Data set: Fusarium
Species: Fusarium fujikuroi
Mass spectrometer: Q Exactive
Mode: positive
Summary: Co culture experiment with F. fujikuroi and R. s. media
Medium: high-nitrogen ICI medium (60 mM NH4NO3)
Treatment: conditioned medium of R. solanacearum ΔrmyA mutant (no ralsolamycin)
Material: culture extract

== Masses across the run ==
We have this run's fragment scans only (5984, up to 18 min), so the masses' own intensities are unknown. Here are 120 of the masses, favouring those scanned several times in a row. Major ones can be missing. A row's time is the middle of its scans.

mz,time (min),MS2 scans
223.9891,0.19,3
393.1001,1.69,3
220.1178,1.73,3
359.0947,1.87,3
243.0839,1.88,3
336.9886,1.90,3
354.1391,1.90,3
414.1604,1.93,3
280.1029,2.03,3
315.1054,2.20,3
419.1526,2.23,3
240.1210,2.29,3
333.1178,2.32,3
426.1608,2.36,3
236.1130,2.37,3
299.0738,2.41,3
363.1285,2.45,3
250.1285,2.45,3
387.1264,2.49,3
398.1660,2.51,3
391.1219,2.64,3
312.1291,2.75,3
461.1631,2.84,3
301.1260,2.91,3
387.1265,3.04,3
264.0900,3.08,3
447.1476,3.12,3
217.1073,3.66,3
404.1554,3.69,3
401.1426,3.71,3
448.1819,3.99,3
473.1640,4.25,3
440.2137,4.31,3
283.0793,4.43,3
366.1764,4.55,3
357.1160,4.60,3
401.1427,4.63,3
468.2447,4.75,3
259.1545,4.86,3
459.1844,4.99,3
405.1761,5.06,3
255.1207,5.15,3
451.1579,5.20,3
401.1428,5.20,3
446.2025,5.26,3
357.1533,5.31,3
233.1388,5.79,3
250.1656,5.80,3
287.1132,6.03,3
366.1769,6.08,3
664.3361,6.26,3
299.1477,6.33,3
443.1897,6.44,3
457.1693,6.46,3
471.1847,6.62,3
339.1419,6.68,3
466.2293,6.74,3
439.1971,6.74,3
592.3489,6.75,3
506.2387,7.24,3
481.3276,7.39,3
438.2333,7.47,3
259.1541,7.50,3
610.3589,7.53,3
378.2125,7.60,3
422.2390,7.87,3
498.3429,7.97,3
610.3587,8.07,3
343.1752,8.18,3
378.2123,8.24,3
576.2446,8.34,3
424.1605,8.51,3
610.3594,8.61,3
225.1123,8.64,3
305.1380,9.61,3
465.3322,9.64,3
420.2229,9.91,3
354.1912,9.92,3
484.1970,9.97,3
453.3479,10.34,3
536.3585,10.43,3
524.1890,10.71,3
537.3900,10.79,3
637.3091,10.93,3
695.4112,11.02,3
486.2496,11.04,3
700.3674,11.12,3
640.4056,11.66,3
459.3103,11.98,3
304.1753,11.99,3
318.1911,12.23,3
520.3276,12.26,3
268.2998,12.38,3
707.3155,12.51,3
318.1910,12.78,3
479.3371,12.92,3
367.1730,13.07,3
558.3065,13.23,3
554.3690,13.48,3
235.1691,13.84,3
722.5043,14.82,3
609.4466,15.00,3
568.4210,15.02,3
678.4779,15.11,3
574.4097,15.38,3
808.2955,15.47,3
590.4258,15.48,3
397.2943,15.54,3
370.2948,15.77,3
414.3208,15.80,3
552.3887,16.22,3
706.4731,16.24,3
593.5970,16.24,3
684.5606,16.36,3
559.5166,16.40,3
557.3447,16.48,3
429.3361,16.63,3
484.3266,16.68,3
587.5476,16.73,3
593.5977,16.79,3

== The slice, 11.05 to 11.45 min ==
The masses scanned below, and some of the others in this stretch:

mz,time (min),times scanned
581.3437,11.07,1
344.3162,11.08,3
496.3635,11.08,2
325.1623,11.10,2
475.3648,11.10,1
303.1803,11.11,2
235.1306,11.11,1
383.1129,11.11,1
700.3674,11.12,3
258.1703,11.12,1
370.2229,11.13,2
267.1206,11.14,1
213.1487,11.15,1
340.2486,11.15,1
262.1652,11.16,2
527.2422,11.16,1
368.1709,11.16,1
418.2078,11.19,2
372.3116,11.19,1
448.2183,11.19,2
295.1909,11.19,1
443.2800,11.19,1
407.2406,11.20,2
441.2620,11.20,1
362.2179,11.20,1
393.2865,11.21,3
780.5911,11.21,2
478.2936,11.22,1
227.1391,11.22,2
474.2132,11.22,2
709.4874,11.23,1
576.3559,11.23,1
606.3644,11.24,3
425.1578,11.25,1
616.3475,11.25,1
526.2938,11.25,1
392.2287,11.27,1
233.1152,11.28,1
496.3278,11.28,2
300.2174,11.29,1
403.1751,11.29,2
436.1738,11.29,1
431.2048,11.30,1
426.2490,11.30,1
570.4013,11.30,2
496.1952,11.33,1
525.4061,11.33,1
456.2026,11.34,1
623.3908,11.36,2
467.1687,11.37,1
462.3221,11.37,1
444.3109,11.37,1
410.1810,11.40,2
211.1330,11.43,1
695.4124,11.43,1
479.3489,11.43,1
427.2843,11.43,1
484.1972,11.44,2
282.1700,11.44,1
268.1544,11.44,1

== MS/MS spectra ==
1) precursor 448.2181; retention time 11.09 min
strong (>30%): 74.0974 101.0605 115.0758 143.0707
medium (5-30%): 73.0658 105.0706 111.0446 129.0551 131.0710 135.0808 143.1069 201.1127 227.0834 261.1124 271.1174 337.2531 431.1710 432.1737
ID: Composition C20H34NO10+; not identified further.
Peak assignments: 73.0658 C4H9O+ | 101.0605 C5H9O2+ | 105.0706 C8H9+ | 111.0446 C6H7O2+ | 115.0758 C6H11O2+ | 129.0551 C6H9O3+ | 131.0710 C6H11O3+ | 135.0808 C9H11O+ | 143.1069 C8H15O2+ | 201.1127 C10H17O4+ | 271.1174 C13H19O6+

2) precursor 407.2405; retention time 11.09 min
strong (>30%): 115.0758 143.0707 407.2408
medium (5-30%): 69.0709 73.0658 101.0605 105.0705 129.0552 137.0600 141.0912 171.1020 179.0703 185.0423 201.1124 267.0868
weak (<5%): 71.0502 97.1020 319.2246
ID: Low-mass fragments fit 105.0705 C8H9+, 101.0605 C5H9O2+, 97.1020 C7H13+, 73.0658 C4H9O+, 71.0502 C4H7O+, 69.0709 C5H9+.

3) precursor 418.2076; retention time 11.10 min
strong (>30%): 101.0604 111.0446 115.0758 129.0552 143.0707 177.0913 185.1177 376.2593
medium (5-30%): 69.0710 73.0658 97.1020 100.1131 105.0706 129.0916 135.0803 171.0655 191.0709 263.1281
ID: Tentative formulas, best first: C19H32NO9+ 0.58. Assuming C19H32NO9+: peaks explained: 191.0709 C11H11O3+, 185.1177 C10H17O3+, 177.0913 C11H13O2+, 171.0655 C8H11O4+, 135.0803 C9H11O+, 129.0916 C7H13O2+, 129.0552 C6H9O3+, 115.0758 C6H11O2+, 111.0446 C6H7O2+, 105.0706 C8H9+, 101.0604 C5H9O2+, 97.1020 C7H13+, 73.0658 C4H9O+, 69.0710 C5H9+.

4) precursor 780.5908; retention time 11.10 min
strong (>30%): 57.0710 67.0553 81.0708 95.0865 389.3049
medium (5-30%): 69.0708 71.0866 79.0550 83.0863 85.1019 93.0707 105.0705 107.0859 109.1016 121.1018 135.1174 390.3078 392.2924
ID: Composition C45H83NO7P+; not identified further. Likely class: Glycerophospholipids.
Peak assignments: 57.0710 C4H9+ | 67.0553 C5H7+ | 69.0708 C5H9+ | 71.0866 C5H11+ | 79.0550 C6H7+ | 81.0708 C6H9+ | 83.0863 C6H11+ | 85.1019 C6H13+ | 93.0707 C7H9+ | 95.0865 C7H11+ | 105.0705 C8H9+ | 107.0859 C8H11+ | 109.1016 C8H13+ | 121.1018 C9H13+ | 135.1174 C10H15+ | 389.3049 C25H41O3+ | 392.2924 C20H43NO4P+

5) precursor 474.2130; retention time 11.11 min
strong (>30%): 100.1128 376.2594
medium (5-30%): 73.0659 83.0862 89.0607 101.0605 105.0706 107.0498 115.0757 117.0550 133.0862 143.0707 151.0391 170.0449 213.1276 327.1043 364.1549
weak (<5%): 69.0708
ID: Likely formula C25H31NO8 ([M+H]+, ion C25H32NO8+). This scan alone may not settle the call.
Peak assignments: 69.0708 C5H9+ | 73.0659 C4H9O+ | 83.0862 C6H11+ | 89.0607 C4H9O2+ | 100.1128 C6H14N+ | 101.0605 C5H9O2+ | 105.0706 C8H9+ | 107.0498 C7H7O+ | 115.0757 C6H11O2+ | 117.0550 C5H9O3+ | 133.0862 C6H13O3+ | 151.0391 C8H7O3+ | 170.0449 C7H8NO4+ | 213.1276 C15H17O+ | 327.1043 C22H15O3+ | 364.1549 C22H22NO4+

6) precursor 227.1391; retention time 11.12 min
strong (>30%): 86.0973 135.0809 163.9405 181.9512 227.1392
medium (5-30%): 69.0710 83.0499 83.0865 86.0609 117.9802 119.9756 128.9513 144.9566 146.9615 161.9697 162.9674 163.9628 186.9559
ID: Likely formula C11H18N2O3 ([M+H]+, ion C11H19N2O3+).

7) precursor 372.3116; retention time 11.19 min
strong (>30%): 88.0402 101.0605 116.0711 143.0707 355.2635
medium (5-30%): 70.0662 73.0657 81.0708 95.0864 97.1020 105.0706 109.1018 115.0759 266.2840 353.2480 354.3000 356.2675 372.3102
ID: Composition C21H42NO4+; not identified further.
Peak assignments: 70.0662 C4H8N+ | 73.0657 C4H9O+ | 81.0708 C6H9+ | 88.0402 C3H6NO2+ | 95.0864 C7H11+ | 97.1020 C7H13+ | 101.0605 C5H9O2+ | 105.0706 C8H9+ | 109.1018 C8H13+ | 115.0759 C6H11O2+ | 116.0711 C5H10NO2+ | 266.2840 C18H36N+ | 354.3000 C21H40NO3+ (H2O lost) | 372.3102 C21H42NO4+ (precursor)

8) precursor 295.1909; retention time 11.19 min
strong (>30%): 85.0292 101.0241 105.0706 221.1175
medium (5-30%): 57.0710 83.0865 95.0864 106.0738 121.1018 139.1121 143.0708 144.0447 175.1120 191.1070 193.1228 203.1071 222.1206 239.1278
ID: Likely formula C17H26O4 ([M+H]+, ion C17H27O4+).
Peak assignments: 57.0710 C4H9+ | 83.0865 C6H11+ | 85.0292 C4H5O2+ | 95.0864 C7H11+ | 101.0241 C4H5O3+ | 105.0706 C8H9+ | 121.1018 C9H13+ | 139.1121 C9H15O+ | 175.1120 C12H15O+ | 191.1070 C12H15O2+ | 193.1228 C12H17O2+ | 221.1175 C13H17O3+ (C4H10O lost) | 239.1278 C13H19O4+ (C4H8 lost)

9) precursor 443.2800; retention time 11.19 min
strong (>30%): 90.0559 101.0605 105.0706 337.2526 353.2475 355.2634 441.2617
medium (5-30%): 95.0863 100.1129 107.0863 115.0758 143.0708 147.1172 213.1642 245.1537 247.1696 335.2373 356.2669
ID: Tentative composition C27H39O5+.
Peak assignments: 95.0863 C7H11+ | 101.0605 C5H9O2+ | 105.0706 C8H9+ | 107.0863 C8H11+ | 115.0758 C6H11O2+ | 147.1172 C11H15+ | 213.1642 C16H21+ | 245.1537 C16H21O2+ | 247.1696 C16H23O2+ | 335.2373 C24H31O+ | 337.2526 C24H33O+ | 353.2475 C24H33O2+ (C3H6O3 lost) | 355.2634 C24H35O2+ (C3H4O3 lost)
Structure candidates for C27H42O7 [M+H-2H2O]+, most likely first: CC(=O)C(=O)OC1CCC2(C)C(C1)CC(O)C1C2CC(O)C2(C)C(C(C)CCC(=O)O)CCC12, p=22% | COC(=O)CCC(C)C1CCC2C3C(OC=O)CC4CC(O)CCC4(C)C3CC(OC=O)C12C, p=4% | not listed, p=74%

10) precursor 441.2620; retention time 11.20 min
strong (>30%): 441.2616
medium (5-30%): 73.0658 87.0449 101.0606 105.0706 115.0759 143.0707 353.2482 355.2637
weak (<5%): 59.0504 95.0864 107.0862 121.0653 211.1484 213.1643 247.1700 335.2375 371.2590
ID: Mass differences fit C3H2O3 to 355.2637. Low-mass fragments fit 107.0862 C8H11+, 105.0706 C8H9+, 101.0606 C5H9O2+, 95.0864 C7H11+, 87.0449 C4H7O2+, 73.0658 C4H9O+, 59.0504 C3H7O+.

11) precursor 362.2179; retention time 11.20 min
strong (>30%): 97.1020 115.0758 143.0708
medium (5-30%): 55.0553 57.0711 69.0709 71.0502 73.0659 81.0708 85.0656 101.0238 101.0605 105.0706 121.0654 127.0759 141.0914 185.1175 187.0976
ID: Likely formula C17H28O7 ([M+NH4]+, ion C17H32NO7+).
Peak assignments: 55.0553 C4H7+ | 57.0711 C4H9+ | 69.0709 C5H9+ | 71.0502 C4H7O+ | 73.0659 C4H9O+ | 81.0708 C6H9+ | 85.0656 C5H9O+ | 97.1020 C7H13+ | 101.0238 C4H5O3+ | 101.0605 C5H9O2+ | 105.0706 C8H9+ | 115.0758 C6H11O2+ | 121.0654 C8H9O+ | 127.0759 C7H11O2+ | 141.0914 C8H13O2+ | 185.1175 C10H17O3+ | 187.0976 C9H15O4+

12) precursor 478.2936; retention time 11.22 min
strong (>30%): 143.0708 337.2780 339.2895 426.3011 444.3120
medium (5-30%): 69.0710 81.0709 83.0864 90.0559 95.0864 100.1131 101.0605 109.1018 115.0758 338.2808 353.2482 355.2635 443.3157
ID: Lipid: LPE 18:2 (C23H44NO7P, [M+H]+).
Peak assignments: 69.0710 C5H9+ | 81.0709 C6H9+ | 83.0864 C6H11+ | 90.0559 C3H8NO2+ | 95.0864 C7H11+ | 100.1131 C6H14N+ | 101.0605 C5H9O2+ | 109.1018 C8H13+ | 115.0758 C6H11O2+ | 339.2895 C21H39O3+ | 353.2482 C17H38O5P+ | 355.2635 C17H40O5P+

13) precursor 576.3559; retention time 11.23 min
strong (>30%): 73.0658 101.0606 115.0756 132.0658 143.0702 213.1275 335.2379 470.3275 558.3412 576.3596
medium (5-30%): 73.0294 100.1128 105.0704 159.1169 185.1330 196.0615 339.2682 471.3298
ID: Tentative formulas, best first: C32H50NO8+ 0.15. Low-mass fragments fit 159.1169 C12H15+, 132.0658 C5H10NO3+, 105.0704 C8H9+, 101.0606 C5H9O2+, 100.1128 C6H14N+, 73.0658 C4H9O+, 73.0294 C3H5O2+.

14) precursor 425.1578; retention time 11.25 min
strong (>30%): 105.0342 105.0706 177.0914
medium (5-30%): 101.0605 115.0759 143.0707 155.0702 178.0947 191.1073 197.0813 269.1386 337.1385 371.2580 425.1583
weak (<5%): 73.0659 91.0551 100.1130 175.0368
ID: Likely formula C22H26O7 ([M+Na]+, ion C22H26NaO7+). This ion alone may not settle the call.
Peak assignments: 73.0659 C4H9O+ | 91.0551 C7H7+ | 101.0605 C5H9O2+ | 105.0342 C7H5O+ | 105.0706 C8H9+ | 115.0759 C6H11O2+ | 155.0702 C8H11O3+ | 175.0368 C8H8NaO3+ | 177.0914 C11H13O2+ | 191.1073 C12H15O2+ | 197.0813 C10H13O4+ | 425.1583 C22H26NaO7+ (precursor)

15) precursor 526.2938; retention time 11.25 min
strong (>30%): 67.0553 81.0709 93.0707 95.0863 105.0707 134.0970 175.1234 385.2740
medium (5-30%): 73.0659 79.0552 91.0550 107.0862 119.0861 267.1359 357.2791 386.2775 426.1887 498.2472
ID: LPE 22:6, C27H44NO7P, [M+H]+; lysophosphatidylethanolamine by its class-specific fragments. Double-bond position and branching are not determined.
Peak assignments: 67.0553 C5H7+ | 73.0659 C4H9O+ | 79.0552 C6H7+ | 81.0709 C6H9+ | 91.0550 C7H7+ | 93.0707 C7H9+ | 95.0863 C7H11+ | 105.0707 C8H9+ | 107.0862 C8H11+ | 119.0861 C9H11+ | 134.0970 C9H12N+ | 267.1359 C11H24O5P+ | 357.2791 C24H37O2+

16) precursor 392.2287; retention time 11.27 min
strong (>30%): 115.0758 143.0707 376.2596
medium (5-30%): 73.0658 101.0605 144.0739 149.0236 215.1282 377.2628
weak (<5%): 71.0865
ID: Likely formula C18H30O8 ([M+NH4]+, ion C18H34NO8+).
Peak assignments: 73.0658 C4H9O+ | 101.0605 C5H9O2+ | 115.0758 C6H11O2+ | 149.0236 C8H5O3+ | 215.1282 C11H19O4+

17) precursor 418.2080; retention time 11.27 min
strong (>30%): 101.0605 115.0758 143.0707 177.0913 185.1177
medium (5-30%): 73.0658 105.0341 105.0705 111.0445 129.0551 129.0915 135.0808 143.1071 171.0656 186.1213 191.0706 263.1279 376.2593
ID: Tentative formulas, best first: C19H32NO9+ 0.58. If right, neutral C19H28O9, [M+NH4]+. Assuming C19H32NO9+: assigned ions: 191.0706 C11H11O3+, 185.1177 C10H17O3+, 177.0913 C11H13O2+, 171.0656 C8H11O4+, 143.1071 C8H15O2+, 135.0808 C9H11O+, 129.0915 C7H13O2+, 129.0551 C6H9O3+, 115.0758 C6H11O2+, 111.0445 C6H7O2+, 105.0705 C8H9+, 105.0341 C7H5O+, 101.0605 C5H9O2+, 73.0658 C4H9O+.

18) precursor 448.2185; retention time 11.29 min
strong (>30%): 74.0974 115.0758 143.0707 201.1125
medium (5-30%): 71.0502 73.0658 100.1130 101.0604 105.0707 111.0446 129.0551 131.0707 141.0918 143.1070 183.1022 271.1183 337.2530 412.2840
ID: Composition C20H34NO10+; not identified further.
Peak assignments: 71.0502 C4H7O+ | 73.0658 C4H9O+ | 101.0604 C5H9O2+ | 105.0707 C8H9+ | 111.0446 C6H7O2+ | 115.0758 C6H11O2+ | 129.0551 C6H9O3+ | 131.0707 C6H11O3+ | 141.0918 C8H13O2+ | 143.1070 C8H15O2+ | 183.1022 C10H15O3+ | 201.1125 C10H17O4+ | 271.1183 C13H19O6+

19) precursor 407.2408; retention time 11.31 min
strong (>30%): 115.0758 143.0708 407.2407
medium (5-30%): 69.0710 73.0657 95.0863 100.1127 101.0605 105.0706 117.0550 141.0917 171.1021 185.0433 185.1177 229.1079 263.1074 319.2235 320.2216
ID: Low-mass fragments fit 117.0550 C5H9O3+, 105.0706 C8H9+, 101.0605 C5H9O2+, 100.1127 C6H14N+, 95.0863 C7H11+, 73.0657 C4H9O+, 69.0710 C5H9+.

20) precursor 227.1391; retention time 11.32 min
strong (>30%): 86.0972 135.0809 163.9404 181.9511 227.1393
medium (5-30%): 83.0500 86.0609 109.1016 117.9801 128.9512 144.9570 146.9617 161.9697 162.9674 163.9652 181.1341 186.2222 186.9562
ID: Likely formula C11H18N2O3 ([M+H]+, ion C11H19N2O3+).

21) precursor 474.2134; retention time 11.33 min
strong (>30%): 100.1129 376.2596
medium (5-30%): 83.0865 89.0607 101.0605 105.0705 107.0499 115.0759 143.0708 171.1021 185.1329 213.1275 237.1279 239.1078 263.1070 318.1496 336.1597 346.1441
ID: Tentative composition C25H32NO8+. This ion alone may not settle the call.
Peak assignments: 83.0865 C6H11+ | 89.0607 C4H9O2+ | 100.1129 C6H14N+ | 101.0605 C5H9O2+ | 105.0705 C8H9+ | 107.0499 C7H7O+ | 115.0759 C6H11O2+ | 171.1021 C9H15O3+ | 185.1329 C14H17+ | 213.1275 C15H17O+ | 237.1279 C17H17O+ | 239.1078 C16H15O2+ | 263.1070 C18H15O2+ | 336.1597 C21H22NO3+ | 346.1441 C22H20NO3+

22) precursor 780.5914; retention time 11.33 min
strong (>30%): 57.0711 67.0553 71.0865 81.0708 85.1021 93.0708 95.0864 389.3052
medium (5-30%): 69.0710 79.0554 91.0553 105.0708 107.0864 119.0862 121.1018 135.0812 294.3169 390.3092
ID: Composition C45H83NO7P+; not identified further. Likely class: Glycerophospholipids.
Peak assignments: 57.0711 C4H9+ | 67.0553 C5H7+ | 69.0710 C5H9+ | 71.0865 C5H11+ | 79.0554 C6H7+ | 81.0708 C6H9+ | 85.1021 C6H13+ | 91.0553 C7H7+ | 93.0708 C7H9+ | 95.0864 C7H11+ | 105.0708 C8H9+ | 107.0864 C8H11+ | 119.0862 C9H11+ | 121.1018 C9H13+ | 135.0812 C9H11O+ | 294.3169 C20H40N+ | 389.3052 C25H41O3+

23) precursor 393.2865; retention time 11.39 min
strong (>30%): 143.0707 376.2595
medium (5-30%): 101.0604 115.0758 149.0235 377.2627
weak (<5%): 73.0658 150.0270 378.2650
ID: Tentative composition C21H37N4O3+.
Peak assignments: 73.0658 C4H9O+ | 101.0604 C5H9O2+ | 115.0758 C6H11O2+ | 149.0235 C8H5O3+ | 376.2595 C21H34N3O3+ (NH3 lost)
Structure candidates for C21H33N3O3 [M+NH4]+, most likely first: CC(C)(C)C(=O)Nc1cc(NC(=O)C(C)(C)C)cc(NC(=O)C(C)(C)C)c1, p=25% | not listed, p=75%

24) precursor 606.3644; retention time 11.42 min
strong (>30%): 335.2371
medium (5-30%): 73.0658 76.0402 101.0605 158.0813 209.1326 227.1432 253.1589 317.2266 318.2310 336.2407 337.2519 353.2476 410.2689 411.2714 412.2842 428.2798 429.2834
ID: Likely formula C33H51NO9 ([M+H]+, ion C33H52NO9+). Likely class: Steroids and steroid derivatives.
Peak assignments: 73.0658 C4H9O+ | 76.0402 C2H6NO2+ | 101.0605 C5H9O2+ | 158.0813 C7H12NO3+ | 209.1326 C16H17+ | 227.1432 C16H19O+ | 253.1589 C18H21O+ | 317.2266 C24H29+ | 335.2371 C24H31O+ | 337.2519 C24H33O+ | 353.2476 C24H33O2+ | 410.2689 C26H36NO3+ | 428.2798 C26H38NO4+

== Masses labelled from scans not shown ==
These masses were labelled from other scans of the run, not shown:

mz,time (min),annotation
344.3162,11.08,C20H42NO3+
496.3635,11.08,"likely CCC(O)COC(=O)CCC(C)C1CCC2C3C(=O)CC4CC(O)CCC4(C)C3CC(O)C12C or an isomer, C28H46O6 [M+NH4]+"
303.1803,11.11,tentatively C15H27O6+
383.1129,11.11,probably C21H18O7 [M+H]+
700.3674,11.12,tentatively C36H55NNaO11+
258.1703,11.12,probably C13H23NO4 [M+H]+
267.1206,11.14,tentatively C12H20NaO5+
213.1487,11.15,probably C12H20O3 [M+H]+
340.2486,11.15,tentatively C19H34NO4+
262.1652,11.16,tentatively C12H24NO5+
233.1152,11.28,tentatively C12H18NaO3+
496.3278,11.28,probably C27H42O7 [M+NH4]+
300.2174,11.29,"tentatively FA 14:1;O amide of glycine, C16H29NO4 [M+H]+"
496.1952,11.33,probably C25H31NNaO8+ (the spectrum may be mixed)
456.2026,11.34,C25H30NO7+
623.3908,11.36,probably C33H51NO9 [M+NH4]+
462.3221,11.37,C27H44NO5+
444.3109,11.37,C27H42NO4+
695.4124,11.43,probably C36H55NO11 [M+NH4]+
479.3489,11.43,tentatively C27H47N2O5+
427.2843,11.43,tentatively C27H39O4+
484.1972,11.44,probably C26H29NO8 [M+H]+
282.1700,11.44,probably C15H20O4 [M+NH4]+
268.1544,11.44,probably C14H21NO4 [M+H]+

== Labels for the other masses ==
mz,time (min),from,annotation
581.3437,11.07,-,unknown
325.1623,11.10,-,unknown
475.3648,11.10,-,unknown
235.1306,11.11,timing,probably [M+Na]+ of the molecule that gives 213.1487 (C12H20O3)
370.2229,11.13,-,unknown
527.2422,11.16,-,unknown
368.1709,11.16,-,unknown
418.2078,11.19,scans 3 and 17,unknown
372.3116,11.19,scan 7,C21H42NO4+
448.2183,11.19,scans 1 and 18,C20H34NO10+
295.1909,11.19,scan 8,probably C17H26O4 [M+H]+
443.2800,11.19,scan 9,tentatively C27H39O5+
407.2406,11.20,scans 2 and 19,unknown
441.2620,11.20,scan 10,unknown
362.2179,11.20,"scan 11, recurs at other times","probably C17H28O7 [M+NH4]+ (perhaps background, or a peak's tail)"
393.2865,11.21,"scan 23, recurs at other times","tentatively C21H37N4O3+ (perhaps background, or a peak's tail)"
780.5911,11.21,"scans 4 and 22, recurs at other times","C45H83NO7P+ (perhaps background, or a peak's tail)"
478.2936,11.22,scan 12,"LPE 18:2, C23H44NO7P [M+H]+"
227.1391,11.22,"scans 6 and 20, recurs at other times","probably C11H18N2O3 [M+H]+ (perhaps background, or a peak's tail)"
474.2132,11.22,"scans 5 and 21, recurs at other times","probably C25H31NO8 [M+H]+ (perhaps background, or a peak's tail)"
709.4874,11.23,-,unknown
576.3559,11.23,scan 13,unknown
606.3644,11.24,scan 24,probably C33H51NO9 [M+H]+
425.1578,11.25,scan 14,probably C22H26O7 [M+Na]+
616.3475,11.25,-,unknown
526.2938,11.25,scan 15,"LPE 22:6, C27H44NO7P [M+H]+"
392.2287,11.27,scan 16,probably C18H30O8 [M+NH4]+
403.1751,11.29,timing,probably [M+H]+ of the molecule that gives 425.1578 (C22H26O7)
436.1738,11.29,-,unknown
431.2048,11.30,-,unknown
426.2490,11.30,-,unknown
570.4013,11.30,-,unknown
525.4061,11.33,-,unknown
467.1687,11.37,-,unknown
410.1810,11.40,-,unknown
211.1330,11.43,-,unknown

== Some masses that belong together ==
- At 11.15 min, 2 masses probably come from one molecule, C12H20O3: 213.1487 [M+H]+ and 235.1306 [M+Na]+.
- At 11.25 min, 2 masses probably come from one molecule, C22H26O7: 425.1578 [M+Na]+ and 403.1751 [M+H]+.